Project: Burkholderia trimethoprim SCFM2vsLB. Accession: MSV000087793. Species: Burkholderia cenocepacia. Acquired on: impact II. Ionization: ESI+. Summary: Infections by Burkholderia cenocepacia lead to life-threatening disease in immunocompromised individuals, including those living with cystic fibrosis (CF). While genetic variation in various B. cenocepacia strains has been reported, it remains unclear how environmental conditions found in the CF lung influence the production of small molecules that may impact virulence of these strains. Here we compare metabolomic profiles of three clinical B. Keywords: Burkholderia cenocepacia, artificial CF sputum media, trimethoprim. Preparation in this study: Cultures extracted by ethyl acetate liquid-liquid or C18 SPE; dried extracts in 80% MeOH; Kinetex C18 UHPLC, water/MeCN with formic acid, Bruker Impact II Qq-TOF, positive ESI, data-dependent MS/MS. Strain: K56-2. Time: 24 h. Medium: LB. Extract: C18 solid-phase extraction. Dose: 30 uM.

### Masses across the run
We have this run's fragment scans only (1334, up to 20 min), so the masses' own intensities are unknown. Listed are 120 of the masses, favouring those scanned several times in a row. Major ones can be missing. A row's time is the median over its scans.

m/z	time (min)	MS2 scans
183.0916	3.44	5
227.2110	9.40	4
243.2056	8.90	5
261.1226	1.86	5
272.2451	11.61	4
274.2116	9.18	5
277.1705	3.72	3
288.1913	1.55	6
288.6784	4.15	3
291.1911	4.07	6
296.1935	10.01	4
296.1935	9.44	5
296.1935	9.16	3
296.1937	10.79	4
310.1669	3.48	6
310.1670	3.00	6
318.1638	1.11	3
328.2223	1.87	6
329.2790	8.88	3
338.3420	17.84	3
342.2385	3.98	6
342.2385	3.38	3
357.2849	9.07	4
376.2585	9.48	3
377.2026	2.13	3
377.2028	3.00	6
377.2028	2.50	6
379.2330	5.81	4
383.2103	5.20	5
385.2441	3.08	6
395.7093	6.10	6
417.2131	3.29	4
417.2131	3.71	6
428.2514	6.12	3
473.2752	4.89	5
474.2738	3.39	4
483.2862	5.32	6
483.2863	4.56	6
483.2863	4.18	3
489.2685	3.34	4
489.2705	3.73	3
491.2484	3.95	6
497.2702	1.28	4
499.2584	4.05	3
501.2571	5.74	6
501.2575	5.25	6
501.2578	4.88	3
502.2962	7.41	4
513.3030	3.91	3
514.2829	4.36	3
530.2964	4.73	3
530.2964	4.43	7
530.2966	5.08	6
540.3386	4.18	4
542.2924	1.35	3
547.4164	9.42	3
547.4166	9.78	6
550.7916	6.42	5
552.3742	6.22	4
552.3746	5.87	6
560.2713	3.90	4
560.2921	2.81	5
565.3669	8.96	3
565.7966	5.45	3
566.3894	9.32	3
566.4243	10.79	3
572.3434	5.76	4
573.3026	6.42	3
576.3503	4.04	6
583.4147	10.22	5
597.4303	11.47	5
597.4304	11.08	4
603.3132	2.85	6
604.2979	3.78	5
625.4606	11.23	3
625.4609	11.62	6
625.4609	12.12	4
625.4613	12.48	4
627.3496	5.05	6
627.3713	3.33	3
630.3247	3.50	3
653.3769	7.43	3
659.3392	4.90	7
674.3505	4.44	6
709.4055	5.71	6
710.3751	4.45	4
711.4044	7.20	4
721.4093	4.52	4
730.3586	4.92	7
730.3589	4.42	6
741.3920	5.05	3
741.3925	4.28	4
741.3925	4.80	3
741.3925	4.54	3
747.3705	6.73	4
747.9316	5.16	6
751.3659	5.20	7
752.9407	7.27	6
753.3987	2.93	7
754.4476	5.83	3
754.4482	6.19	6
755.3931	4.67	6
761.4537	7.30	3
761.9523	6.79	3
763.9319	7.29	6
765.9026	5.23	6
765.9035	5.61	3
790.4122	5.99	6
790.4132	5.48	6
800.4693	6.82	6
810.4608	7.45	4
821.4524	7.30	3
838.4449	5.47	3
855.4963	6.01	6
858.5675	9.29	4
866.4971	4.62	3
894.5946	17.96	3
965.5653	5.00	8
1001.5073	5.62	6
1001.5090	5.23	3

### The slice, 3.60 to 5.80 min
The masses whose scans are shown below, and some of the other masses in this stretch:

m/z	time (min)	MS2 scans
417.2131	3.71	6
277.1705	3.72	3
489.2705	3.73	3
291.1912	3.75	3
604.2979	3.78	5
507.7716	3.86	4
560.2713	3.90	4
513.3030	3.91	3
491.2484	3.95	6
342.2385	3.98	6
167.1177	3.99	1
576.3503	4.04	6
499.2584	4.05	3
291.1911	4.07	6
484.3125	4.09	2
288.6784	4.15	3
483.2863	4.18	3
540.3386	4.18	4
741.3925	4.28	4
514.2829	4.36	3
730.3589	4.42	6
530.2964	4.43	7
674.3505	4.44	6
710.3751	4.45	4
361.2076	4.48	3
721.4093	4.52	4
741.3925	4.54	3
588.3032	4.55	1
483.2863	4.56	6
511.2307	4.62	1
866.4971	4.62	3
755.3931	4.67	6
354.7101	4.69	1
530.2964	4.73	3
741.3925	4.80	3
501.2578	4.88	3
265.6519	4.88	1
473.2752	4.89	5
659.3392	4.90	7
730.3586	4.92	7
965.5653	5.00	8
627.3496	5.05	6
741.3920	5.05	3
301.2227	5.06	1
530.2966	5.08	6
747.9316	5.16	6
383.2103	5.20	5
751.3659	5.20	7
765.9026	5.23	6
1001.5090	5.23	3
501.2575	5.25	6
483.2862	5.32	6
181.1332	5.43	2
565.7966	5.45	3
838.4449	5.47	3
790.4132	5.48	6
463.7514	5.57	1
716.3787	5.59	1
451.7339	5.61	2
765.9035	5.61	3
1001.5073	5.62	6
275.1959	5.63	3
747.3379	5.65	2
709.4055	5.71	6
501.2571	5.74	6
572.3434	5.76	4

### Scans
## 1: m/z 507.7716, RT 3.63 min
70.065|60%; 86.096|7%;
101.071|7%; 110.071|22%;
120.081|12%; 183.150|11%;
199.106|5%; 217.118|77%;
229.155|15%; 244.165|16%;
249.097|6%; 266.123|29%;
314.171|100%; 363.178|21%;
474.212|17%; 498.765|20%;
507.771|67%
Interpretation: Small ions: 120.081 C8H10N+, 110.071 C5H8N3+, 101.071 C4H9N2O+, 86.096 C5H12N+, 70.065 C4H8N+. Formula: undetermined. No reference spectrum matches.

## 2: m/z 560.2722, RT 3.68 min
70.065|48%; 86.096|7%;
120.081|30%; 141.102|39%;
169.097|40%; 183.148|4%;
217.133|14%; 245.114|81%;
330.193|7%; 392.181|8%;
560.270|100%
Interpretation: Likely CC(N)C(=O)N1CCCC1C(=O)NC(Cc1ccccc1)C(=O)N1CCCC1C(=O)NC(CCC(=O)O)C(=O)O or a close isomer (C27H37N5O8, [M+H]+).
Annotated peaks:
- 70.065 C4H8N+
- 86.096 C5H12N+
- 120.081 C8H10N+
- 141.102 C7H13N2O+
- 169.097 C8H13N2O2+
- 183.148 C10H19N2O+
- 217.133 C13H17N2O+
- 245.114 C10H17N2O5+
- 392.181 C19H26N3O6+
- 560.270 C27H38N5O8+ (precursor)

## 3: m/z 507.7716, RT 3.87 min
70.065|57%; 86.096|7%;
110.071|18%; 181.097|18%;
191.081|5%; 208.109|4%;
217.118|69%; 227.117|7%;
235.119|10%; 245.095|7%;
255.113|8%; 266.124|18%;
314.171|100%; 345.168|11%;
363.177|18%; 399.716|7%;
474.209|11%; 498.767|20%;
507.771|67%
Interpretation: Small ions: 110.071 C5H8N3+, 86.096 C5H12N+, 70.065 C4H8N+. Formula: undetermined. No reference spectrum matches.

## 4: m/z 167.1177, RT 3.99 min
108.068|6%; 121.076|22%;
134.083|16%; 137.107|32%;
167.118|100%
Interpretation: C9H15N2O+; most likely C9H14N2O as [M+H]+. No structure assigned.
Ranked candidates for C9H14N2O [M+H]+:
- CCc1cnc(CCO)c(C)n1 (in silico) 7%
- Cc1ccnc(C(C)CO)c1N (in silico) 3%
- something else 90%
Annotated peaks:
- 108.068 C6H8N2+•
- 121.076 C7H9N2+ (C2H6O lost)
- 134.083 C8H10N2+•
- 137.107 C8H13N2+ (CH2O lost)
- 167.118 C9H15N2O+ (precursor)

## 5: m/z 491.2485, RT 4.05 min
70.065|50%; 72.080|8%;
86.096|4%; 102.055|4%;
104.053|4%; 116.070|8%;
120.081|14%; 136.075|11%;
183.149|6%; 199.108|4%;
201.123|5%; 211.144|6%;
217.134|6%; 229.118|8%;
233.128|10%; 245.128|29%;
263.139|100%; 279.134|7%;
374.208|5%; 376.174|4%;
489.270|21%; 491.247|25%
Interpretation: C24H35N4O7+; most likely C24H34N4O7 as [M+H]+. No structure assigned.
Ranked candidates for C24H34N4O7 [M+H]+:
- CC(C)C(NC(=O)C(CCC(=O)O)NC(=O)C1CCCN1C(=O)C(N)Cc1ccccc1)C(=O)O (in silico) 8%
- CC(C)C(N)C(=O)NC(CCC(=O)O)C(=O)N1CCCC1C(=O)NC(Cc1ccccc1)C(=O)O (in silico) 5%
- something else 87%
Annotated peaks:
- 70.065 C4H8N+
- 72.080 C4H10N+
- 116.070 C5H10NO2+
- 120.081 C8H10N+
- 136.075 C8H10NO+
- 183.149 C10H19N2O+
- 199.108 C9H15N2O3+
- 201.123 C9H17N2O3+
- 211.144 C11H19N2O2+
- 217.134 C13H17N2O+
- 229.118 C10H17N2O4+
- 233.128 C13H17N2O2+
- 245.128 C14H17N2O2+
- 263.139 C14H19N2O3+
- 279.134 C14H19N2O4+
- 374.208 C20H28N3O4+
- 376.174 C20H26NO6+
- 491.247 C24H35N4O7+ (precursor)

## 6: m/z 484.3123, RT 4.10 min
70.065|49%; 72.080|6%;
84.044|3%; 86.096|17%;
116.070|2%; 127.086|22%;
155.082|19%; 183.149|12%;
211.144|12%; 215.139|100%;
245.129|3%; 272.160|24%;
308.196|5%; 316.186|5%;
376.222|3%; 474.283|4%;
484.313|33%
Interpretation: C23H42N5O6+; most likely C23H41N5O6 as [M+H]+. No structure assigned. Class: Polypeptides.
Ranked candidates for C23H41N5O6 [M+H]+:
- CC(C)CC(NC(=O)C(N)C(C)C)C(=O)NCC(=O)N1CCCC1C(=O)NC(C(=O)O)C(C)C 47%
- CCC(C)C(NC(=O)C(N)C(C)C)C(=O)NCC(=O)N1CCCC1C(=O)NC(C(=O)O)C(C)C (in silico) 4%
- CCC(C)C(N)C(=O)NC(C(=O)NCC(=O)N1CCCC1C(=O)NC(C(=O)O)C(C)C)C(C)C (in silico) 4%
- something else 45%
Annotated peaks:
- 70.065 C4H8N+
- 72.080 C4H10N+
- 86.096 C5H12N+
- 127.086 C6H11N2O+
- 155.082 C7H11N2O2+
- 183.149 C10H19N2O+
- 211.144 C11H19N2O2+
- 215.139 C10H19N2O3+
- 272.160 C12H22N3O4+
- 308.196 C16H26N3O3+
- 316.186 C14H26N3O5+
- 484.313 C23H42N5O6+ (precursor)

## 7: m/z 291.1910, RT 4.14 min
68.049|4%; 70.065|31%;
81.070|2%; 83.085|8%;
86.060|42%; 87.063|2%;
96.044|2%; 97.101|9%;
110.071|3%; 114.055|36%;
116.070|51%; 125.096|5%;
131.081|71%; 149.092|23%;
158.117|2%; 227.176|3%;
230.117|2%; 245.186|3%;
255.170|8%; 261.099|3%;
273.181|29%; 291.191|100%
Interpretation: C13H27N2O5+; most likely C13H26N2O5 as [M+H]+. No structure assigned. Class: Carboxylic acids and derivatives.
Ranked candidates for C13H26N2O5 [M+H]+:
- CCCCCC(O)CC(=O)N(O)CCCC(N)C(=O)O (in silico) 16%
- something else 84%
Annotated peaks:
- 68.049 C4H6N+
- 70.065 C4H8N+
- 83.085 C6H11+
- 86.060 C4H8NO+
- 97.101 C7H13+
- 114.055 C5H8NO2+
- 116.070 C5H10NO2+
- 125.096 C8H13O+
- 131.081 C5H11N2O2+
- 149.092 C5H13N2O3+
- 227.176 C12H23N2O2+ (CH2O2 + H2O lost)
- 255.170 C13H23N2O3+ (2 H2O lost)
- 273.181 C13H25N2O4+ (H2O lost)
- 291.191 C13H27N2O5+ (precursor)

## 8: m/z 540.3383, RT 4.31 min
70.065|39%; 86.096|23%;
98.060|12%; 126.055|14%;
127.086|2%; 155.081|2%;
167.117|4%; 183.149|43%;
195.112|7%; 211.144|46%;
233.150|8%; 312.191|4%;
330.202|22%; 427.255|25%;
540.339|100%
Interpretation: C26H46N5O7+; most likely C26H45N5O7 as [M+H]+. No structure assigned. Class: Polypeptides.
Ranked candidates for C26H45N5O7 [M+H]+:
- CCC(C)C(N)C(=O)N1CCCC1C(=O)N1CCCC1C(=O)NC(CC(C)C)C(=O)NC(C(=O)O)C(C)O 46%
- CCC(C)C(N)C(=O)N1CCCC1C(=O)N1CCCC1C(=O)NC(C(=O)NC(C(=O)O)C(C)O)C(C)CC (in silico) 4%
- CC(C)CC(N)C(=O)N1CCCC1C(=O)N1CCCC1C(=O)NC(CC(C)C)C(=O)NC(C(=O)O)C(C)O (in silico) 3%
- something else 47%
Annotated peaks:
- 70.065 C4H8N+
- 86.096 C5H12N+
- 98.060 C5H8NO+
- 126.055 C6H8NO2+
- 127.086 C6H11N2O+
- 167.117 C9H15N2O+
- 183.149 C10H19N2O+
- 195.112 C10H15N2O2+
- 211.144 C11H19N2O2+
- 233.150 C10H21N2O4+
- 312.191 C15H26N3O4+
- 330.202 C15H28N3O5+
- 427.255 C20H35N4O6+
- 540.339 C26H46N5O7+ (precursor)

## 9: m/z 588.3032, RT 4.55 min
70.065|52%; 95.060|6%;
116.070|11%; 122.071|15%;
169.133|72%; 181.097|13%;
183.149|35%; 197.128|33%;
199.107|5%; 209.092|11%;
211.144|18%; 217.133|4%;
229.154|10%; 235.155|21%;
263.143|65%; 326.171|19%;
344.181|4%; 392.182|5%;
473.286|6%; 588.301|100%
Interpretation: C29H42N5O8+; most likely C29H41N5O8 as [M+H]+. No structure assigned.
Ranked candidates for C29H41N5O8 [M+H]+:
- CC(C)C(NC(=O)C1CCCN1)C(=O)NC(CCC(=O)O)C(=O)N1CCCC1C(=O)NC(Cc1ccccc1)C(=O)O 50%
- something else 50%
Annotated peaks:
- 70.065 C4H8N+
- 95.060 C5H7N2+
- 116.070 C5H10NO2+
- 122.071 C6H8N3+
- 169.133 C9H17N2O+
- 181.097 C9H13N2O2+
- 183.149 C10H19N2O+
- 197.128 C10H17N2O2+
- 199.107 C9H15N2O3+
- 209.092 C10H13N2O3+
- 211.144 C11H19N2O2+
- 217.133 C13H17N2O+
- 229.154 C11H21N2O3+
- 263.143 C19H19O+
- 326.171 C15H24N3O5+
- 344.181 C15H26N3O6+
- 392.182 C19H26N3O6+
- 588.301 C29H42N5O8+ (precursor)

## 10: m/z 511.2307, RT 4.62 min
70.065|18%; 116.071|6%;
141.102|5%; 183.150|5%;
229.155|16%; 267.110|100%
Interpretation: The ion is C28H32N4NaO4+. Class: Carboxylic acids and derivatives.
Annotated peaks:
- 70.065 C4H8N+
- 116.071 C5H10NO2+
- 141.102 C7H13N2O+
- 183.150 C10H19N2O+
- 229.155 C11H21N2O3+
- 267.110 C14H16N2NaO2+

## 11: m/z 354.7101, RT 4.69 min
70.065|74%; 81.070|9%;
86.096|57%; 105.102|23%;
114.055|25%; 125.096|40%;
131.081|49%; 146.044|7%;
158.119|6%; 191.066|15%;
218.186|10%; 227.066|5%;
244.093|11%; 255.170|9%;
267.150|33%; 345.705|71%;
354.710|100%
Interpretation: Small ions: 131.081 C5H11N2O2+, 125.096 C8H13O+, 114.055 C5H8NO2+, 105.102 C4H13N2O+, 86.096 C5H12N+, 81.070 C6H9+, 70.065 C4H8N+. Formula: undetermined. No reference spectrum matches.

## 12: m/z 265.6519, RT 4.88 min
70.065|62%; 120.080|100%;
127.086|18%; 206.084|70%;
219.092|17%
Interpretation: Formula: undetermined. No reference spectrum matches.

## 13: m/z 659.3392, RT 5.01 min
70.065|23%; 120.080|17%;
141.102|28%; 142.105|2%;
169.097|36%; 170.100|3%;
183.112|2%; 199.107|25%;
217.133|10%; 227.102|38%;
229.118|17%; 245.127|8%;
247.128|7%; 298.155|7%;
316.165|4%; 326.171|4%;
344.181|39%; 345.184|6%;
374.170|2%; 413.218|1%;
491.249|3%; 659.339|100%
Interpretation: C32H47N6O9+; most likely C32H46N6O9 as [M+H]+. No structure assigned. Class: Carboxylic acids and derivatives.
Ranked candidates for C32H46N6O9 [M+H]+:
- CC(N)C(=O)N1CCCC1C(=O)NC(Cc1ccccc1)C(=O)N1CCCC1C(=O)NC(CCC(=O)O)C(=O)NC(C(=O)O)C(C)C (in silico) 24%
- something else 76%
Annotated peaks:
- 70.065 C4H8N+
- 120.080 C8H10N+
- 141.102 C7H13N2O+
- 169.097 C8H13N2O2+
- 183.112 C9H15N2O2+
- 199.107 C9H15N2O3+
- 217.133 C13H17N2O+
- 227.102 C10H15N2O4+
- 229.118 C10H17N2O4+
- 247.128 C10H19N2O5+
- 298.155 C17H20N3O2+
- 316.165 C17H22N3O3+
- 326.171 C15H24N3O5+
- 344.181 C15H26N3O6+
- 491.249 C24H35N4O7+
- 659.339 C32H47N6O9+ (precursor)

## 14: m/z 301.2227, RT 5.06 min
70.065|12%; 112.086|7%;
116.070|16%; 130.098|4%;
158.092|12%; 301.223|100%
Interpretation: C14H29N4O3+; most likely C14H28N4O3 as [M+H]+. No structure assigned. Class: Carboxylic acids and derivatives.
Annotated peaks:
- 70.065 C4H8N+
- 112.086 C5H10N3+
- 116.070 C5H10NO2+
- 130.098 C5H12N3O+
- 158.092 C6H12N3O2+
- 301.223 C14H29N4O3+ (precursor)

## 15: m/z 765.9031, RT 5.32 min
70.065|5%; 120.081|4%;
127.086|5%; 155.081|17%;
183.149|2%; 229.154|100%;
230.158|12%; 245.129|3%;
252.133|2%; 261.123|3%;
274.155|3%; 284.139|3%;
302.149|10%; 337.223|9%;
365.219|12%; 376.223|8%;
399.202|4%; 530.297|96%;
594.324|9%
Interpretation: Small ions: 155.081 C7H11N2O2+, 127.086 C6H11N2O+, 70.065 C4H8N+. Formula: undetermined. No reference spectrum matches.

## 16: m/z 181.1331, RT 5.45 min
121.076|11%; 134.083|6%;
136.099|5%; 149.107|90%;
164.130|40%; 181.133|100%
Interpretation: C10H17N2O+; most likely C10H16N2O as [M+H]+. No structure assigned.
Annotated peaks:
- 121.076 C7H9N2+ (C3H8O lost)
- 149.107 C9H13N2+ (CH4O lost)
- 164.130 C10H16N2+•
- 181.133 C10H17N2O+ (precursor)

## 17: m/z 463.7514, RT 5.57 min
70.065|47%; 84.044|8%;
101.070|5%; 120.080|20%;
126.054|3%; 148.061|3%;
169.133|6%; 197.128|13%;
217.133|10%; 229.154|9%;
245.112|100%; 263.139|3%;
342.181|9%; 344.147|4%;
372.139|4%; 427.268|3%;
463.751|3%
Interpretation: Small ions: 169.133 C9H17N2O+, 120.080 C8H10N+, 101.070 C4H9N2O+, 84.044 C4H6NO+, 70.065 C4H8N+. Formula: undetermined. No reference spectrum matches.

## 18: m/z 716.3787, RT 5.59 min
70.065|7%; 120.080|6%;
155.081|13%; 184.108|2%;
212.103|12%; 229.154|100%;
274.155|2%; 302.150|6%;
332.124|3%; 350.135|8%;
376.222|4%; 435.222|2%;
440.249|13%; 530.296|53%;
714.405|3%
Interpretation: Small ions: 155.081 C7H11N2O2+, 120.080 C8H10N+, 70.065 C4H8N+. Formula: undetermined. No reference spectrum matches.

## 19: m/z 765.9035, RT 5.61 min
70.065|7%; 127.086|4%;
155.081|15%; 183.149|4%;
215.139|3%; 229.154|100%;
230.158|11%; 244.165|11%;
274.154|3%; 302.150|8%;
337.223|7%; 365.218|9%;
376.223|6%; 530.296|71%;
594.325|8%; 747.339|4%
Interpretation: Small ions: 155.081 C7H11N2O2+, 70.065 C4H8N+. Formula: undetermined. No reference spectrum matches.

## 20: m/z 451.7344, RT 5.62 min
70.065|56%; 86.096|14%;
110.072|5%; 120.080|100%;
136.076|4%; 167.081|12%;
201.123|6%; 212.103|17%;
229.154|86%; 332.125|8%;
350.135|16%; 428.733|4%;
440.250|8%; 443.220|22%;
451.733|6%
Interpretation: Small ions: 167.081 C8H11N2O2+, 120.080 C8H10N+, 86.096 C5H12N+, 70.065 C4H8N+. Formula: undetermined. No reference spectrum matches.

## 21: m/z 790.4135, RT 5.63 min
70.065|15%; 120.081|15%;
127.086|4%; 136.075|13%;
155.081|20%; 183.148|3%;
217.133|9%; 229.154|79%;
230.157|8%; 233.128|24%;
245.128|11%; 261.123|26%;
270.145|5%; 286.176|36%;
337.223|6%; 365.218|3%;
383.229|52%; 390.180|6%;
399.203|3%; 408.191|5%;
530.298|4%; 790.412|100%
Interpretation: Likely CCC(C)C(NC(=O)C1CCCN1C(=O)CNC(=O)C1CCCN1C(=O)C(Cc1ccccc1)NC(=O)C1CCCN1C(=O)C(N)Cc1ccc(O)cc1)C(=O)O or a close isomer (C41H55N7O9, [M+H]+).
Annotated peaks:
- 70.065 C4H8N+
- 120.081 C8H10N+
- 127.086 C6H11N2O+
- 136.075 C8H10NO+
- 155.081 C7H11N2O2+
- 217.133 C13H17N2O+
- 229.154 C11H21N2O3+
- 233.128 C13H17N2O2+
- 245.128 C14H17N2O2+
- 261.123 C14H17N2O3+
- 286.176 C13H24N3O4+
- 337.223 C17H29N4O3+
- 383.229 C18H31N4O5+
- 390.180 C23H24N3O3+
- 790.412 C41H56N7O9+ (precursor)

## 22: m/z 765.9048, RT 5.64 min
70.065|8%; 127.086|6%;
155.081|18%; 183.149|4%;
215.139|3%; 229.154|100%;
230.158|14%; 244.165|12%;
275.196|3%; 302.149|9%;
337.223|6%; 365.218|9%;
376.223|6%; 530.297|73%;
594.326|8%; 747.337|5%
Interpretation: Small ions: 155.081 C7H11N2O2+, 127.086 C6H11N2O+, 70.065 C4H8N+. Formula: undetermined. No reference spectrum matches.

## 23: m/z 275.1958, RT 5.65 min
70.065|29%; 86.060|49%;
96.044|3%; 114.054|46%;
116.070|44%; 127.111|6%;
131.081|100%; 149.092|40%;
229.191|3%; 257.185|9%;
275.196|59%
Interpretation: C13H27N2O4+; most likely C13H26N2O4 as [M+H]+. No structure assigned. Class: Carboxylic acids and derivatives.
Ranked candidates for C13H26N2O4 [M+H]+:
- CCCCCCCC(=O)N(O)CCCC(N)C(=O)O (in silico) 13%
- something else 87%
Annotated peaks:
- 70.065 C4H8N+
- 86.060 C4H8NO+
- 114.054 C5H8NO2+
- 116.070 C5H10NO2+
- 127.111 C8H15O+
- 131.081 C5H11N2O2+
- 149.092 C5H13N2O3+
- 257.185 C13H25N2O3+ (H2O lost)
- 275.196 C13H27N2O4+ (precursor)

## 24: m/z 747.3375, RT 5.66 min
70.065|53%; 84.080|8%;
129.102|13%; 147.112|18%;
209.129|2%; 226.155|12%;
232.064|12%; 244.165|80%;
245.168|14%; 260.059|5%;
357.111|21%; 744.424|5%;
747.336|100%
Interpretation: Small ions: 147.112 C6H15N2O2+, 129.102 C6H13N2O+, 84.080 C5H10N+, 70.065 C4H8N+. Formula: undetermined. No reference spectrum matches.

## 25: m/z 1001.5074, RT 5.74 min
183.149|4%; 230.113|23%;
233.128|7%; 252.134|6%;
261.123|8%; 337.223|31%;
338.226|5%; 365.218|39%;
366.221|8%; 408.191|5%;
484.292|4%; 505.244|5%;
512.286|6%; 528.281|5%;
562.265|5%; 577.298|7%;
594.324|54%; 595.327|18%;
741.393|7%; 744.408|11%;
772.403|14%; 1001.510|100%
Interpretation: [M+H]+ of C50H68N10O12; a weak lead is CCC(C)C(NC(=O)C1CCCN1C(=O)CNC(=O)C1CCCN1C(=O)C(Cc1ccccc1)NC(=O)C1CCCN1C(=O)C(N)Cc1ccc(O)cc1)C(=O)N1CCCC1C(=O)NC(CC(N)=O)C(=O)O or something close to it. Class: Carboxylic acids and derivatives.
Ranked candidates for C50H68N10O12 [M+H]+:
- CCC(C)C(NC(=O)C1CCCN1C(=O)CNC(=O)C1CCCN1C(=O)C(Cc1ccccc1)NC(=O)C1CCCN1C(=O)C(N)Cc1ccc(O)cc1)C(=O)N1CCCC1C(=O)NC(CC(N)=O)C(=O)O 38%
- something else 62%
Annotated peaks:
- 183.149 C10H19N2O+
- 230.113 C9H16N3O4+
- 233.128 C13H17N2O2+
- 252.134 C12H18N3O3+
- 261.123 C14H17N2O3+
- 1001.510 C50H69N10O12+ (precursor)

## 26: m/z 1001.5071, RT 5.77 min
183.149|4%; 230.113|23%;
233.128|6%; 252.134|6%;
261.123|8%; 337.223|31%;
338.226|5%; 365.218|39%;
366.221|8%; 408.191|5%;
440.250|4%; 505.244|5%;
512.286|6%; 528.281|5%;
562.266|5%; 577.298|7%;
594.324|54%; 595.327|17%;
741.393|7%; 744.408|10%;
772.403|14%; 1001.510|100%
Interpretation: [M+H]+ of C50H68N10O12; a weak lead is CCC(C)C(NC(=O)C1CCCN1C(=O)CNC(=O)C1CCCN1C(=O)C(Cc1ccccc1)NC(=O)C1CCCN1C(=O)C(N)Cc1ccc(O)cc1)C(=O)N1CCCC1C(=O)NC(CC(N)=O)C(=O)O or something close to it. Class: Carboxylic acids and derivatives.
Ranked candidates for C50H68N10O12 [M+H]+:
- CCC(C)C(NC(=O)C1CCCN1C(=O)CNC(=O)C1CCCN1C(=O)C(Cc1ccccc1)NC(=O)C1CCCN1C(=O)C(N)Cc1ccc(O)cc1)C(=O)N1CCCC1C(=O)NC(CC(N)=O)C(=O)O 38%
- something else 62%
Annotated peaks:
- 183.149 C10H19N2O+
- 230.113 C9H16N3O4+
- 233.128 C13H17N2O2+
- 252.134 C12H18N3O3+
- 261.123 C14H17N2O3+
- 1001.510 C50H69N10O12+ (precursor)

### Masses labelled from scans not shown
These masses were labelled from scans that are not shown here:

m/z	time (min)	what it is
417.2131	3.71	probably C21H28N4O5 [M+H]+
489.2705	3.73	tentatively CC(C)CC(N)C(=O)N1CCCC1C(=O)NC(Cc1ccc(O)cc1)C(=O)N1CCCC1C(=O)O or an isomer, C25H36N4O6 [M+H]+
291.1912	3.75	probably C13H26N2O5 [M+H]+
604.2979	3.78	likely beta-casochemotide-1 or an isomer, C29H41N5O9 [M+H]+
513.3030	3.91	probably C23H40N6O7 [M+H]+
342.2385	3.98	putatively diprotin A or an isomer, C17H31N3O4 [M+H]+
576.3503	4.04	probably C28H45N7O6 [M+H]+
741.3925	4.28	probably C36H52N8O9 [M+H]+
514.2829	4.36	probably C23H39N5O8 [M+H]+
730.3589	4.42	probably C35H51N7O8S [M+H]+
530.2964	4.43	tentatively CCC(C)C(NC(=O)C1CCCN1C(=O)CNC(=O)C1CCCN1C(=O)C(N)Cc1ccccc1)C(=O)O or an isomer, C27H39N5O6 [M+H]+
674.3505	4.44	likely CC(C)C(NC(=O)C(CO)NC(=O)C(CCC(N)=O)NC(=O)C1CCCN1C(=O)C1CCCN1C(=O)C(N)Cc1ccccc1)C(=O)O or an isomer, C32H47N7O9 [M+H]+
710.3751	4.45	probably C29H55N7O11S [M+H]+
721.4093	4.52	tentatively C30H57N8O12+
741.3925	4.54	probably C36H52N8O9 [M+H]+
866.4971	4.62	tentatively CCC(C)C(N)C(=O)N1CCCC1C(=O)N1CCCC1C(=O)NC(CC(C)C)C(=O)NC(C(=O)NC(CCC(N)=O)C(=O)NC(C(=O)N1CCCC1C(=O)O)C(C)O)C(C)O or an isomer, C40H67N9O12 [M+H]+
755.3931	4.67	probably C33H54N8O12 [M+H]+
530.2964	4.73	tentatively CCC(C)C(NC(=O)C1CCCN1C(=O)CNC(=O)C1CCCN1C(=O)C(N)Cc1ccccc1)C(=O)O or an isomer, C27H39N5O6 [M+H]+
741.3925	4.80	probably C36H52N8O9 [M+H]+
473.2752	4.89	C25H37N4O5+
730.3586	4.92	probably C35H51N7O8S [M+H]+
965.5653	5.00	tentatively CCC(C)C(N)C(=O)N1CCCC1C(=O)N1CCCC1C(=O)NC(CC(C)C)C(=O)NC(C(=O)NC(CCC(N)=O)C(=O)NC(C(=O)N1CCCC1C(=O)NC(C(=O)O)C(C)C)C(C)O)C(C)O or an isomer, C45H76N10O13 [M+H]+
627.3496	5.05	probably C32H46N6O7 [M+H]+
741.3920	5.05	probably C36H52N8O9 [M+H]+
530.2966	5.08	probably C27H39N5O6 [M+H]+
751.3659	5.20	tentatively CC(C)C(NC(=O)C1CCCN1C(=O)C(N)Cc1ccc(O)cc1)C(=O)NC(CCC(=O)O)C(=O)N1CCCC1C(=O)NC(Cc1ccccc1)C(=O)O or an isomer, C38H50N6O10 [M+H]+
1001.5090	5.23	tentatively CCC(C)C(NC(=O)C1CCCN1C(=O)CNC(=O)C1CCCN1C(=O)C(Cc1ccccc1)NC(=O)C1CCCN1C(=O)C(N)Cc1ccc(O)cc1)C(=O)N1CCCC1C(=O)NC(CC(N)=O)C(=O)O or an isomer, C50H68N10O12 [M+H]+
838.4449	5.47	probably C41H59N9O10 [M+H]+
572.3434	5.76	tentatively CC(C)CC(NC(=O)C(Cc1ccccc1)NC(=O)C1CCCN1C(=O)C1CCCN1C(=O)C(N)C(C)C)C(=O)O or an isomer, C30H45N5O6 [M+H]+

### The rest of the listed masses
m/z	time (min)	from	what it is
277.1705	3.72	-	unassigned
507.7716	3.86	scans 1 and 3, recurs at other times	unassigned (perhaps background, or a peak's tail)
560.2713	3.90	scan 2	likely CC(N)C(=O)N1CCCC1C(=O)NC(Cc1ccccc1)C(=O)N1CCCC1C(=O)NC(CCC(=O)O)C(=O)O or an isomer, C27H37N5O8 [M+H]+
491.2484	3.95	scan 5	probably C24H34N4O7 [M+H]+
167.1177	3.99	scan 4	probably C9H14N2O [M+H]+
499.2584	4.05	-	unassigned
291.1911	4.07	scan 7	probably C13H26N2O5 [M+H]+
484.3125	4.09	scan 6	probably C23H41N5O6 [M+H]+
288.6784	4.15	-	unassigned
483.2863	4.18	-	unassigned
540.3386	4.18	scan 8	probably C26H45N5O7 [M+H]+
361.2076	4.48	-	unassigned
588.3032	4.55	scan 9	probably C29H41N5O8 [M+H]+
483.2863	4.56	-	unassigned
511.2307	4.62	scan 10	C28H32N4NaO4+
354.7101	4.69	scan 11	unassigned
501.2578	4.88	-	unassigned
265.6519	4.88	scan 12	unassigned
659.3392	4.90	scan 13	probably C32H46N6O9 [M+H]+
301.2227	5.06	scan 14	probably C14H28N4O3 [M+H]+
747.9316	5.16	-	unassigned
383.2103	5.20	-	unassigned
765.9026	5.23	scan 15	unassigned
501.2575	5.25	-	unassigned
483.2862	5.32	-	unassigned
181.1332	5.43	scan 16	probably C10H16N2O [M+H]+
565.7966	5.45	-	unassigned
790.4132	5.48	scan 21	likely CCC(C)C(NC(=O)C1CCCN1C(=O)CNC(=O)C1CCCN1C(=O)C(Cc1ccccc1)NC(=O)C1CCCN1C(=O)C(N)Cc1ccc(O)cc1)C(=O)O or an isomer, C41H55N7O9 [M+H]+
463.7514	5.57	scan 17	unassigned
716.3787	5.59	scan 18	unassigned
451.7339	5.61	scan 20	unassigned
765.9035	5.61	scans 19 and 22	unassigned
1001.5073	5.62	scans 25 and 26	tentatively CCC(C)C(NC(=O)C1CCCN1C(=O)CNC(=O)C1CCCN1C(=O)C(Cc1ccccc1)NC(=O)C1CCCN1C(=O)C(N)Cc1ccc(O)cc1)C(=O)N1CCCC1C(=O)NC(CC(N)=O)C(=O)O or an isomer, C50H68N10O12 [M+H]+
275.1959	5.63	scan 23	probably C13H26N2O4 [M+H]+
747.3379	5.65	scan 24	unassigned
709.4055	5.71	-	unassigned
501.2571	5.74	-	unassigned